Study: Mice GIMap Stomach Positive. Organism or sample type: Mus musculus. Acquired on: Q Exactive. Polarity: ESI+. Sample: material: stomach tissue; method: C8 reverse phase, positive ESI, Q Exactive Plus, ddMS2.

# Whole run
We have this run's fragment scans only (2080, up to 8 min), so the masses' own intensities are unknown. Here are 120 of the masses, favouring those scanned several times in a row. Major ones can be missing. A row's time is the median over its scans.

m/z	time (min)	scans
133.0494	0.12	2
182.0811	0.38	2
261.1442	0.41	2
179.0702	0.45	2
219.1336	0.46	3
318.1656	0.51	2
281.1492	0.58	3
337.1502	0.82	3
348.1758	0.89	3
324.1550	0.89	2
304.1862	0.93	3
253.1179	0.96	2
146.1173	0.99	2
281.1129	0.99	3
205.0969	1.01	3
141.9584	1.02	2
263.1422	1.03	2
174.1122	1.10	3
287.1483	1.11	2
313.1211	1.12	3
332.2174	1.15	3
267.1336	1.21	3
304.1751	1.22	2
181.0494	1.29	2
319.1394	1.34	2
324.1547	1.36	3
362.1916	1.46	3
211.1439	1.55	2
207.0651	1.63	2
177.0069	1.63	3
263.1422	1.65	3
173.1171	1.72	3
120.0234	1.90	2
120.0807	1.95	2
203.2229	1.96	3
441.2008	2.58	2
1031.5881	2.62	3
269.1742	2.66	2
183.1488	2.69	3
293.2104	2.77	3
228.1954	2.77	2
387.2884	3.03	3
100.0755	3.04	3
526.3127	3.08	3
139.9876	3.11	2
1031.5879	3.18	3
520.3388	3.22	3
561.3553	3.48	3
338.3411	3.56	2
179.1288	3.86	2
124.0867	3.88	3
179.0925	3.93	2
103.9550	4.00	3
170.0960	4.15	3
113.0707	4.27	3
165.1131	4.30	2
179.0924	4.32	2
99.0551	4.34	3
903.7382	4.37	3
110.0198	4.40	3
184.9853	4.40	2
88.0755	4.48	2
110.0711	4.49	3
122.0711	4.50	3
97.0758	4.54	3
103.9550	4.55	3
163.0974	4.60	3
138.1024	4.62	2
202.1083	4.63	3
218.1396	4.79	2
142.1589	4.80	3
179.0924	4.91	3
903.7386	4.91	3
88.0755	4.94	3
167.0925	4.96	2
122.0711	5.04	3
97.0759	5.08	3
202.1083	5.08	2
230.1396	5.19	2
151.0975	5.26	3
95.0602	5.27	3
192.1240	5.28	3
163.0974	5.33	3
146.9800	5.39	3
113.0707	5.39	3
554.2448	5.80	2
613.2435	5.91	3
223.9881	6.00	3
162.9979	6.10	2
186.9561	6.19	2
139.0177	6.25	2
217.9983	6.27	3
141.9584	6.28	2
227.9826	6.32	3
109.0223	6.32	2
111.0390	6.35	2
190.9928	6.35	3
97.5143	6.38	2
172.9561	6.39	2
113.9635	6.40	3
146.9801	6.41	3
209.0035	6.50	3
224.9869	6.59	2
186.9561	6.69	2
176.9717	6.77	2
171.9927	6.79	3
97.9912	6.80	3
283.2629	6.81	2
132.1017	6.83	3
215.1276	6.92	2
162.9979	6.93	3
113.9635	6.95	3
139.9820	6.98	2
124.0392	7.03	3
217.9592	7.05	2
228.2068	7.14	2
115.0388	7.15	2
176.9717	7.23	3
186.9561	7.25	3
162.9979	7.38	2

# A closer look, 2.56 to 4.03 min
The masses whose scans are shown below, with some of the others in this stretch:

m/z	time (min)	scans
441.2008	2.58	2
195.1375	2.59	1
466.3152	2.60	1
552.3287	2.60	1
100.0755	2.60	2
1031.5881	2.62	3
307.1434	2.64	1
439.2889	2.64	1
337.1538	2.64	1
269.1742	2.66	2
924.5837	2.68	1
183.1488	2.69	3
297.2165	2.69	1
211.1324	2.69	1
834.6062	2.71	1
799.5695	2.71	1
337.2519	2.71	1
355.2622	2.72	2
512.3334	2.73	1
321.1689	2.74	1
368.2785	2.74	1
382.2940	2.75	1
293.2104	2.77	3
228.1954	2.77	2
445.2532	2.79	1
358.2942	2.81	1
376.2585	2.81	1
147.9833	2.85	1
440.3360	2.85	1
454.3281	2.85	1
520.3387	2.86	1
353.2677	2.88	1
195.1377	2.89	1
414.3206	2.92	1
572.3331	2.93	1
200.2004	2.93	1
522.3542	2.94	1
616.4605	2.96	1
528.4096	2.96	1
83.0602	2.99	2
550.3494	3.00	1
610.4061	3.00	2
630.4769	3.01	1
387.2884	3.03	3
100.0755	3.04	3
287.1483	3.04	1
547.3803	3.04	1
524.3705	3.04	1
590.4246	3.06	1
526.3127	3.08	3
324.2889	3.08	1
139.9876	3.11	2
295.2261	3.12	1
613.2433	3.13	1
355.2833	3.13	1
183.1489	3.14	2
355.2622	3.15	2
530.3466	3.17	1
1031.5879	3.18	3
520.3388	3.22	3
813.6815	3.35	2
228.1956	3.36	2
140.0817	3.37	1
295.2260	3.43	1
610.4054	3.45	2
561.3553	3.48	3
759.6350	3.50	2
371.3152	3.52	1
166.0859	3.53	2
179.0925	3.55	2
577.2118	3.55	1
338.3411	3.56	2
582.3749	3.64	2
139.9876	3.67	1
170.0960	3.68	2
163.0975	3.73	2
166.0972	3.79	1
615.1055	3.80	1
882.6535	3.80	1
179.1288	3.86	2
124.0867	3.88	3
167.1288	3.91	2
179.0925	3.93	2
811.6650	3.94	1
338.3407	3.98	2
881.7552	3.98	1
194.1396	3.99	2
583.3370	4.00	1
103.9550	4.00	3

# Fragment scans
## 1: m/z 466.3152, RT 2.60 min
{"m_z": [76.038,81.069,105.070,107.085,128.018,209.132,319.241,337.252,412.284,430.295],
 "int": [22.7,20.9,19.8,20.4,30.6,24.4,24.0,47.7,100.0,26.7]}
glycocholic acid, C26H43NO6, [M+H]+, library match (level 2). SMILES CC(CCC(=O)NCC(=O)O)C1CCC2C3C(O)CC4CC(O)CCC4(C)C3CC(O)C12C.
Peak assignments:
  m/z 76.038 C2H6NO2+
  m/z 81.069 C6H9+
  m/z 105.070 C8H9+
  m/z 107.085 C8H11+
  m/z 209.132 C16H17+
  m/z 319.241 C24H31+
  m/z 337.252 C24H33O+
  m/z 412.284 C26H38NO3+
  m/z 430.295 C26H40NO4+

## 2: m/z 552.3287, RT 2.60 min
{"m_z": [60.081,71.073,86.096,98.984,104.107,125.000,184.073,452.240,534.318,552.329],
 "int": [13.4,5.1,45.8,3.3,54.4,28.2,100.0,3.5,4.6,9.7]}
Tentatively the lipid LPC 18:2;O2 (C26H50NO9P, [M+H]+).
Peak assignments:
  m/z 60.081 C3H10N+
  m/z 86.096 C5H12N+
  m/z 104.107 C5H14NO+
  m/z 125.000 C2H6O4P+
  m/z 184.073 C5H15NO4P+
  m/z 534.318 C26H49NO8P+
  m/z 552.329 C26H51NO9P+ precursor

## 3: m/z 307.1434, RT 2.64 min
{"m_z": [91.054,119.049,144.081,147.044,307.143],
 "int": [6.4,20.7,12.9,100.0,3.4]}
Tentatively O=C(C=Cc1ccc(O)cc1)NCCc1c[nH]c2ccccc12 (C19H18N2O2, [M+H]+). Class: Indoles and derivatives.
Peak assignments:
  m/z 91.054 C7H7+
  m/z 119.049 C8H7O+
  m/z 144.081 C10H10N+
  m/z 147.044 C9H7O2+
  m/z 307.143 C19H19N2O2+ precursor
Possible structures for C19H18N2O2 [M+H]+ (probability):
  O=C(C=Cc1ccc(O)cc1)NCCc1c[nH]c2ccccc12 (0.56)
  O=C(C=Cc1ccc(O)cc1)NCCc1cc2ccccc2[nH]1 (0.03)
  something else (0.41)

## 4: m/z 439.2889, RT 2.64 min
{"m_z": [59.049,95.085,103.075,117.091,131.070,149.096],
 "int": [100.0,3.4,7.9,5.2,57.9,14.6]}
Ion C21H43O9+, likely [M+H]+ of C21H42O9; structure open.
Peak assignments:
  m/z 59.049 C3H7O+
  m/z 103.075 C5H11O2+
  m/z 117.091 C6H13O2+
  m/z 131.070 C6H11O3+
  m/z 149.096 C10H13O+
Possible structures for C21H42O9 [M+H]+ (probability):
  CC(O)COC(C)COC(C)COC(C)COC(C)COC(C)COC(C)C(=O)O (in silico) (0.15)
  CC(O)COC(C)COC(C)COC(C)COC(C)COC(C)COCCC(=O)O (0.09)
  something else (0.76)

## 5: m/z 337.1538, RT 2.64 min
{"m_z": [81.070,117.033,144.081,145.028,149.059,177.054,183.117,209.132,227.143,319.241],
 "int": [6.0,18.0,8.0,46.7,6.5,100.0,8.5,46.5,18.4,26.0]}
Tentatively COc1cc(C=CC(=O)NCCc2c[nH]c3ccccc23)ccc1O (C20H20N2O3, [M+H]+).
Peak assignments:
  m/z 81.070 C6H9+
  m/z 117.033 C8H5O+
  m/z 144.081 C10H10N+
  m/z 145.028 C9H5O2+
  m/z 149.059 C9H9O2+
  m/z 177.054 C10H9O3+
  m/z 183.117 C14H15+
  m/z 209.132 C16H17+
  m/z 227.143 C16H19O+
Possible structures for C20H20N2O3 [M+H]+ (probability):
  COc1cc(C=CC(=O)NCCc2c[nH]c3ccccc23)ccc1O (0.55)
  something else (0.45)

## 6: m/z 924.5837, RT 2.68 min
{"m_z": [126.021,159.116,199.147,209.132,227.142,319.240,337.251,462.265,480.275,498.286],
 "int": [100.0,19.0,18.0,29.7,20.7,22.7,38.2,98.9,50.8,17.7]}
Low-mass fragments fit 159.116 C12H15+.

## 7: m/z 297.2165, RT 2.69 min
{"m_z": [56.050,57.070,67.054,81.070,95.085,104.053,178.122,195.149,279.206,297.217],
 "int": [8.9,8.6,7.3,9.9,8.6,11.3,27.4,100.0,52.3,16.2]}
The ion is C16H29N2O3+.
Peak assignments:
  m/z 56.050 C3H6N+
  m/z 57.070 C4H9+
  m/z 67.054 C5H7+
  m/z 81.070 C6H9+
  m/z 95.085 C7H11+
  m/z 178.122 C11H16NO+
  m/z 195.149 C11H19N2O+
  m/z 279.206 C16H27N2O2+
  m/z 297.217 C16H29N2O3+ precursor

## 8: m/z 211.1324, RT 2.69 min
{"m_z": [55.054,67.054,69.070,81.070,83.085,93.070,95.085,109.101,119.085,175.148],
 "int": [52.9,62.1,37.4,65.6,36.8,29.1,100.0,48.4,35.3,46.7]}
Low-mass fragments fit 119.085 C9H11+, 109.101 C8H13+, 95.085 C7H11+, 93.070 C7H9+, 83.085 C6H11+, 81.070 C6H9+, 69.070 C5H9+, 67.054 C5H7+, 55.054 C4H7+.

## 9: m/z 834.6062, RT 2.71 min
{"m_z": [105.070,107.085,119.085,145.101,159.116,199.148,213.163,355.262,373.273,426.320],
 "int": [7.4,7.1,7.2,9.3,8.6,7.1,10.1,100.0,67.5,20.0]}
Tentatively cholic acid, CC(CCC(=O)O)C1CCC2C3C(O)CC4CC(O)CCC4(C)C3CC(O)C12C (C24H40O5, [2M+NH4]+). This ion alone may not settle the call.
Peak assignments:
  m/z 105.070 C8H9+
  m/z 107.085 C8H11+
  m/z 119.085 C9H11+
  m/z 145.101 C11H13+
  m/z 159.116 C12H15+
  m/z 199.148 C15H19+
  m/z 213.163 C16H21+
  m/z 355.262 C24H35O2+
  m/z 373.273 C24H37O3+
  m/z 426.320 C24H44NO5+

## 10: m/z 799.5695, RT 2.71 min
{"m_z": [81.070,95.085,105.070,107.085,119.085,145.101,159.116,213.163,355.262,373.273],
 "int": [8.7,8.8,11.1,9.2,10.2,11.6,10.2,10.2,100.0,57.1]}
The ion is C48H79O9+. This ion alone may not settle the call.
Peak assignments:
  m/z 81.070 C6H9+
  m/z 95.085 C7H11+
  m/z 105.070 C8H9+
  m/z 107.085 C8H11+
  m/z 119.085 C9H11+
  m/z 145.101 C11H13+
  m/z 159.116 C12H15+
  m/z 213.163 C16H21+
  m/z 355.262 C24H35O2+
  m/z 373.273 C24H37O3+

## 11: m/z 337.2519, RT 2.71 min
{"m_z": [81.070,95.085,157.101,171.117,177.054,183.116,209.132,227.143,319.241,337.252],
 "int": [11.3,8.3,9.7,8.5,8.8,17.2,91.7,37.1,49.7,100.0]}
Ion formula probably C24H33O+.
Peak assignments:
  m/z 81.070 C6H9+
  m/z 95.085 C7H11+
  m/z 157.101 C12H13+
  m/z 171.117 C13H15+
  m/z 183.116 C14H15+
  m/z 209.132 C16H17+
  m/z 227.143 C16H19O+
  m/z 319.241 C24H31+
  m/z 337.252 C24H33O+ precursor

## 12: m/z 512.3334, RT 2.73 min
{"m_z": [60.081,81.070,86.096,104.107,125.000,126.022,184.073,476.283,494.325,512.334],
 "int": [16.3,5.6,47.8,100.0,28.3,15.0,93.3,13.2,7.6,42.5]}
Tentatively the lipid LPC 16:0;O (C24H50NO8P, [M+H]+).
Peak assignments:
  m/z 60.081 C3H10N+
  m/z 81.070 C6H9+
  m/z 86.096 C5H12N+
  m/z 104.107 C5H14NO+
  m/z 125.000 C2H6O4P+
  m/z 184.073 C5H15NO4P+
  m/z 494.325 C24H49NO7P+
  m/z 512.334 C24H51NO8P+ precursor

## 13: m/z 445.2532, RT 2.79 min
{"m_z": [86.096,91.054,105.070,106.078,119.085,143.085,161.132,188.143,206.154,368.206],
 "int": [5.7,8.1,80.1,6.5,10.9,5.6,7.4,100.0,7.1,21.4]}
Candidate ion formulas, none certain: C21H37N2O8+, score 0.37. Low-mass fragments fit 161.132 C12H17+, 143.085 C11H11+, 119.085 C9H11+, 105.070 C8H9+, 91.054 C7H7+, 86.096 C5H12N+.

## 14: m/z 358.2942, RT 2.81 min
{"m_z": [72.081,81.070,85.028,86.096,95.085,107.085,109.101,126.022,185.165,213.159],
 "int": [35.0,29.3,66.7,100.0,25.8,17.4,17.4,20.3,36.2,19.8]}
Low-mass fragments fit 109.101 C8H13+, 107.085 C8H11+, 95.085 C7H11+, 86.096 C5H12N+, 85.028 C4H5O2+, 81.070 C6H9+, 72.081 C4H10N+.

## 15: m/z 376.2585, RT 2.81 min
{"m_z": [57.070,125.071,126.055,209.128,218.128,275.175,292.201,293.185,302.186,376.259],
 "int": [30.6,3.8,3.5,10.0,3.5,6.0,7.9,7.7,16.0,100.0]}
Likely CC(C)(C)C(=O)Nc1cc(NC(=O)C(C)(C)C)cc(NC(=O)C(C)(C)C)c1 (C21H33N3O3, [M+H]+).
Peak assignments:
  m/z 57.070 C4H9+ from *C(C)(C)C
  m/z 125.071 C6H9N2O+
  m/z 126.055 C6H8NO2+
  m/z 209.128 C11H17N2O2+
  m/z 218.128 C12H16N3O+
  m/z 275.175 C16H23N2O2+ from *c1cc(NC(=O)C(C)(C)C)cc(NC(=O)C(C)(C)C)c1
  m/z 292.201 C16H26N3O2+ from *Nc1cc(NC(=O)C(C)(C)C)cc(NC(=O)C(C)(C)C)c1
  m/z 293.185 C16H25N2O3+
  m/z 302.186 C17H24N3O2+
  m/z 376.259 C21H34N3O3+ precursor
Possible structures for C21H33N3O3 [M+H]+ (probability):
  CC(C)(C)C(=O)Nc1cc(NC(=O)C(C)(C)C)cc(NC(=O)C(C)(C)C)c1 (0.75)
  something else (0.25)

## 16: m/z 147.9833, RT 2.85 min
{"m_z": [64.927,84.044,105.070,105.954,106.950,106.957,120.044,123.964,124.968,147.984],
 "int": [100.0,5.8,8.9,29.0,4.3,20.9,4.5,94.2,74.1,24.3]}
Likely inorganic or metal-containing ion.

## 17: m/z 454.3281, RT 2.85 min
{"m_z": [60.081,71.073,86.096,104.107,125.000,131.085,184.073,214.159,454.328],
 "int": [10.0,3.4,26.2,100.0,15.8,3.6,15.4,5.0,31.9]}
Probably LPC O-14:0, C22H48NO6P, as [M+H]+.
Peak assignments:
  m/z 60.081 C3H10N+
  m/z 86.096 C5H12N+
  m/z 104.107 C5H14NO+
  m/z 125.000 C2H6O4P+
  m/z 184.073 C5H15NO4P+
  m/z 214.159 C15H20N+
  m/z 454.328 C22H49NO6P+ precursor

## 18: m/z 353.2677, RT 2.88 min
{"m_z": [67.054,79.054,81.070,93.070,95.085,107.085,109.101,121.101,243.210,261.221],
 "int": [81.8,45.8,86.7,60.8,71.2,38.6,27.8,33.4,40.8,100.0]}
Tentatively the lipid MG 18:3 (C21H36O4, [M+H]+).
Peak assignments:
  m/z 67.054 C5H7+
  m/z 79.054 C6H7+
  m/z 81.070 C6H9+
  m/z 93.070 C7H9+
  m/z 95.085 C7H11+
  m/z 107.085 C8H11+
  m/z 109.101 C8H13+
  m/z 121.101 C9H13+
  m/z 243.210 C18H27+
  m/z 261.221 C18H29O+

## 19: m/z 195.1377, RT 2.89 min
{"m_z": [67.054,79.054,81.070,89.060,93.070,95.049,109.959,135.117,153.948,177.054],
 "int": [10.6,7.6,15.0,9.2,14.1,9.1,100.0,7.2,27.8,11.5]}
The ion is C12H19O2+. Some main peaks are unassigned, so the spectrum may be mixed.

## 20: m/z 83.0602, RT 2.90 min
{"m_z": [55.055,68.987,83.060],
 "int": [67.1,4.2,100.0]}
The ion is C4H7N2+. This scan alone may not settle the call.

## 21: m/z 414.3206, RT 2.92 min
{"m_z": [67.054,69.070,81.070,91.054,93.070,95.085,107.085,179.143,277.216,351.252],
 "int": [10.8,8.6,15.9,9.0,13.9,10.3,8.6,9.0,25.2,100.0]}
Ion formula probably C23H44NO5+. Class: Fatty Acyls. This scan alone may not settle the call.
Peak assignments:
  m/z 67.054 C5H7+
  m/z 69.070 C5H9+
  m/z 81.070 C6H9+
  m/z 91.054 C7H7+
  m/z 93.070 C7H9+
  m/z 95.085 C7H11+
  m/z 107.085 C8H11+
  m/z 179.143 C12H19O+
  m/z 351.252 C21H35O4+

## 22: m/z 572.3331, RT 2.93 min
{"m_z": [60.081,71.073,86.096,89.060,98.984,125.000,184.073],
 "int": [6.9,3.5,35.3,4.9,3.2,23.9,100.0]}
Ion formula probably C27H52NNaO8P+. This ion alone may not settle the call.
Peak assignments:
  m/z 60.081 C3H10N+
  m/z 86.096 C5H12N+

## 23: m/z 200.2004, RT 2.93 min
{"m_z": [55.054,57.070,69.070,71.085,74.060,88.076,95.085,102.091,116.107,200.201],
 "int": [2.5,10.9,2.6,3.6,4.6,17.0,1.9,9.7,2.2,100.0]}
Likely Dodecanamide, CCCCCCCCCCCC(N)=O or a close isomer (C12H25NO, [M+H]+).
Peak assignments:
  m/z 55.054 C4H7+
  m/z 57.070 C4H9+
  m/z 69.070 C5H9+
  m/z 71.085 C5H11+
  m/z 74.060 C3H8NO+
  m/z 88.076 C4H10NO+
  m/z 95.085 C7H11+
  m/z 102.091 C5H12NO+
  m/z 116.107 C6H14NO+
  m/z 200.201 C12H26NO+ precursor

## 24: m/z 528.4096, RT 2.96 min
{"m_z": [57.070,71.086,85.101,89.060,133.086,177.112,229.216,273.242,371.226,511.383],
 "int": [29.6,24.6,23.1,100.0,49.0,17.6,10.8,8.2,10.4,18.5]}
Likely CCCCCCCCCCOCCOCCOCCOCCOCCOCCOCCOCCO or a close isomer (C26H54O9, [M+NH4]+).
Peak assignments:
  m/z 57.070 C4H9+
  m/z 71.086 C5H11+
  m/z 85.101 C6H13+
  m/z 89.060 C4H9O2+
  m/z 133.086 C6H13O3+
  m/z 177.112 C8H17O4+
  m/z 229.216 C14H29O2+
  m/z 273.242 C16H33O3+
  m/z 371.226 C16H35O9+
  m/z 511.383 C26H55O9+

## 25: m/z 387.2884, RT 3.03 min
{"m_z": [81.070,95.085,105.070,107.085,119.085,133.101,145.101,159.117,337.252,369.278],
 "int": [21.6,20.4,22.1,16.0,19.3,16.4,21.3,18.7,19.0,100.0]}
Likely Cholic Acid, Methyl Ester, COC(=O)CCC(C)C1CCC2C3C(O)CC4CC(O)CCC4(C)C3CC(O)C12C or a close isomer (C25H42O5, [M+H-2H2O]+).
Peak assignments:
  m/z 81.070 C6H9+
  m/z 95.085 C7H11+
  m/z 105.070 C8H9+
  m/z 107.085 C8H11+
  m/z 119.085 C9H11+
  m/z 133.101 C10H13+
  m/z 145.101 C11H13+
  m/z 159.117 C12H15+
  m/z 337.252 C24H33O+
  m/z 369.278 C25H37O2+
Possible structures for C25H42O5 [M+H-2H2O]+ (probability):
  Cholic Acid, Methyl Ester, COC(=O)CCC(C)C1CCC2C3C(O)CC4CC(O)CCC4(C)C3CC(O)C12C (0.31)
  something else (0.69)

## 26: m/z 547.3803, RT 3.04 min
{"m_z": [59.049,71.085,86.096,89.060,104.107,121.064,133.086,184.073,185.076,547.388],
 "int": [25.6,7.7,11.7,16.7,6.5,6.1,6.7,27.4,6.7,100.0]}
Low-mass fragments fit 133.086 C6H13O3+, 121.064 C8H9O+, 104.107 C5H14NO+, 89.060 C4H9O2+, 86.096 C5H12N+, 71.085 C5H11+, 59.049 C3H7O+.

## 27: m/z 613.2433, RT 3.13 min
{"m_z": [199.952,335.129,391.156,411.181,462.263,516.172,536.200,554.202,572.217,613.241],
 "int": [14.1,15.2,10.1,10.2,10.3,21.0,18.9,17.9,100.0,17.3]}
Candidate ion formulas, none certain: C27H42N4O8PS+, score 0.38.

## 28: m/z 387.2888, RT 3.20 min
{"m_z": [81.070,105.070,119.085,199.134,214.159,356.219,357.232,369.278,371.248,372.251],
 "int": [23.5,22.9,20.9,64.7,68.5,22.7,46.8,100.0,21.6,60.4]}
Mass differences fit H2O to 369.278. Low-mass fragments fit 119.085 C9H11+, 105.070 C8H9+, 81.070 C6H9+.

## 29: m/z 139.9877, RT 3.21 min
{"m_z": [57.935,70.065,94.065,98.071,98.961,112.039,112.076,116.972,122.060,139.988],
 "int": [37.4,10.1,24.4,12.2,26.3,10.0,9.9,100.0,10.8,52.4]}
Unassigned.

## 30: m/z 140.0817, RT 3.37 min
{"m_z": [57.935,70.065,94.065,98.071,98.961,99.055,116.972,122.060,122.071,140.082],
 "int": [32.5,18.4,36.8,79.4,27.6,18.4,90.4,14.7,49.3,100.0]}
Ion C6H10N3O+, likely [M+H]+ of C6H9N3O; structure open.

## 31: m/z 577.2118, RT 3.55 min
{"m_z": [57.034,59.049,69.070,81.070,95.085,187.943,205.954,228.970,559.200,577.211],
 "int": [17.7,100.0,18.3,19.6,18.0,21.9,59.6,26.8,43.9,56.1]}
Candidate ion formulas, none certain: C29H38ClN2O6S+, score 0.09. Mass differences fit H2O to 559.200. Low-mass fragments fit 95.085 C7H11+, 81.070 C6H9+, 69.070 C5H9+, 59.049 C3H7O+, 57.034 C3H5O+.

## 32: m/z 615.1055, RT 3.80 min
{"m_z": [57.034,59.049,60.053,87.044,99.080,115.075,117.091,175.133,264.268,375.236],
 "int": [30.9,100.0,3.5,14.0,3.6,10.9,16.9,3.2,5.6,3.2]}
Candidate ion formulas, none certain: C25H24N2NaO15+, score 0.09. Low-mass fragments fit 117.091 C6H13O2+, 115.075 C6H11O2+, 87.044 C4H7O2+, 59.049 C3H7O+, 57.034 C3H5O+.

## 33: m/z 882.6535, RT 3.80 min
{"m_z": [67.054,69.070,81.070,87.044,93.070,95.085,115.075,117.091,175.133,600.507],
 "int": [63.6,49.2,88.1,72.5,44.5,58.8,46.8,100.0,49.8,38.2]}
Low-mass fragments fit 117.091 C6H13O2+, 115.075 C6H11O2+, 95.085 C7H11+, 93.070 C7H9+, 87.044 C4H7O2+, 81.070 C6H9+, 69.070 C5H9+, 67.054 C5H7+.

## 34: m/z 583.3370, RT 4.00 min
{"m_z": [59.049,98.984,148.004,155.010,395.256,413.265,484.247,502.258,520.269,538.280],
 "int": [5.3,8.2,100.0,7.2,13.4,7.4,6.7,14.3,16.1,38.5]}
Ion formula probably C28H52N2NaO7S+. This ion alone may not settle the call.
Peak assignments:
  m/z 59.049 C3H7O+
  m/z 538.280 C26H45NNaO7S+

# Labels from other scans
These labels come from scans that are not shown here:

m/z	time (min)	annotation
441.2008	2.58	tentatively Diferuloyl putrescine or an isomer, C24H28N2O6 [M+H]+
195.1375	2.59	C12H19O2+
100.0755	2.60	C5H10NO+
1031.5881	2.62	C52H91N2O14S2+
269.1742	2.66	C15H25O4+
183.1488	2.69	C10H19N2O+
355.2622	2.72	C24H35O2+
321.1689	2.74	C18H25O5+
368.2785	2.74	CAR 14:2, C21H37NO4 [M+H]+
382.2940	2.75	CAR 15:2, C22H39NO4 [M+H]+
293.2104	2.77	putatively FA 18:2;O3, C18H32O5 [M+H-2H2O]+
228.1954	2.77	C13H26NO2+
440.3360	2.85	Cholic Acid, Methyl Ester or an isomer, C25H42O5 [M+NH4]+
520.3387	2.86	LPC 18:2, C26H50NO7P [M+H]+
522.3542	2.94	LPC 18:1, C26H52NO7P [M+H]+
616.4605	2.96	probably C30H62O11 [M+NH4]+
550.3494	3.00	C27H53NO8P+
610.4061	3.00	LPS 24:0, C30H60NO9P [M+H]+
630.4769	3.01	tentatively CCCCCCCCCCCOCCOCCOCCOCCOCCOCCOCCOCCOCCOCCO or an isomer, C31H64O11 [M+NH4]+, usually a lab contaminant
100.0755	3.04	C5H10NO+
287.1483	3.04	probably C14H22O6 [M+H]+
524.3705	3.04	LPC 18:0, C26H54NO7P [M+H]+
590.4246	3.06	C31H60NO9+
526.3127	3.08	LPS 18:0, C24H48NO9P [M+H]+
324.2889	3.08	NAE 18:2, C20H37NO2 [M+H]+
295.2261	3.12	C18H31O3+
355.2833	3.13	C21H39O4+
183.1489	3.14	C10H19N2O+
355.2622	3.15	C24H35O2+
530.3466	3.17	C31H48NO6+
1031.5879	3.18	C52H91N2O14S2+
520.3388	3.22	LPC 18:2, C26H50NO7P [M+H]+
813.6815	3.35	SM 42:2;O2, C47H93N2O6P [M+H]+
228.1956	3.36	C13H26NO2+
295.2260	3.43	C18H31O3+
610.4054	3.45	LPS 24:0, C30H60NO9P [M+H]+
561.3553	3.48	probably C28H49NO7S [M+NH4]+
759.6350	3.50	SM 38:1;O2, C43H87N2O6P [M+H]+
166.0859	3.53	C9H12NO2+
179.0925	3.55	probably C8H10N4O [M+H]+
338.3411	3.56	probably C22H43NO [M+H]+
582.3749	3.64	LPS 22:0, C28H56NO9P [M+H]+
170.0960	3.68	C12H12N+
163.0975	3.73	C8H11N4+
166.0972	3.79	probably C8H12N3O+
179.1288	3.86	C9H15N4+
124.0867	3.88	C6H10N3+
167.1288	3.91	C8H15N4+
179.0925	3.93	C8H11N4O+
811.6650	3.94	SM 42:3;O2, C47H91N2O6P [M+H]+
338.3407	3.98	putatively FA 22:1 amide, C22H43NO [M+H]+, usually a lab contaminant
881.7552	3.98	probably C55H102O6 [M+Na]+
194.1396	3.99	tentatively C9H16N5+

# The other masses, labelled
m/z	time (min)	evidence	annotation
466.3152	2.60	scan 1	putatively glycocholic acid, C26H43NO6 [M+H]+
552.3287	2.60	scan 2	tentatively LPC 18:2;O2, C26H50NO9P [M+H]+
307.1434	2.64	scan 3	tentatively O=C(C=Cc1ccc(O)cc1)NCCc1c[nH]c2ccccc12, C19H18N2O2 [M+H]+
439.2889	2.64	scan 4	probably C21H42O9 [M+H]+
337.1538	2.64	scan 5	tentatively COc1cc(C=CC(=O)NCCc2c[nH]c3ccccc23)ccc1O, C20H20N2O3 [M+H]+
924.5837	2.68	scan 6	no label
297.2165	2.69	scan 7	C16H29N2O3+
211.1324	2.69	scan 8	no label
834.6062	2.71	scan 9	tentatively cholic acid, C24H40O5 [2M+NH4]+
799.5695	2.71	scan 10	probably C48H79O9+
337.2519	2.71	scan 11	tentatively C24H33O+
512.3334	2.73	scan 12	tentatively LPC 16:0;O, C24H50NO8P [M+H]+
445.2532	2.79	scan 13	no label
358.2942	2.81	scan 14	no label
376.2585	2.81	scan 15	likely CC(C)(C)C(=O)Nc1cc(NC(=O)C(C)(C)C)cc(NC(=O)C(C)(C)C)c1, C21H33N3O3 [M+H]+, usually a lab contaminant
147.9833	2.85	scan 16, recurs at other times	probably an inorganic or metal-containing ion (perhaps background, or a peak's tail)
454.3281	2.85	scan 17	likely LPC O-14:0, C22H48NO6P [M+H]+
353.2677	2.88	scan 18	tentatively MG 18:3, C21H36O4 [M+H]+
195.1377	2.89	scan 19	probably C12H19O2+ (the spectrum may be mixed)
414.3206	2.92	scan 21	tentatively C23H44NO5+
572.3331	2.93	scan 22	tentatively C27H52NNaO8P+
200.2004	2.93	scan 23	likely Dodecanamide or an isomer, C12H25NO [M+H]+, usually a lab contaminant
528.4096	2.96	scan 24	likely CCCCCCCCCCOCCOCCOCCOCCOCCOCCOCCOCCO or an isomer, C26H54O9 [M+NH4]+, usually a lab contaminant
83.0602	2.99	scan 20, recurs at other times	probably C4H7N2+ (perhaps background, or a peak's tail)
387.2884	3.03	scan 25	likely Cholic Acid, Methyl Ester or an isomer, C25H42O5 [M+H-2H2O]+
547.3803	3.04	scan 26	no label
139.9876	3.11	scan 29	no label
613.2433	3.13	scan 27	no label
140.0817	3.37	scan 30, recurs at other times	probably C6H9N3O [M+H]+ (perhaps background, or a peak's tail)
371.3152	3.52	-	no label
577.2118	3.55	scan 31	no label
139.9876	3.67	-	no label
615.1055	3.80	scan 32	no label
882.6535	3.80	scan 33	no label
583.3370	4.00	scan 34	tentatively C28H52N2NaO7S+
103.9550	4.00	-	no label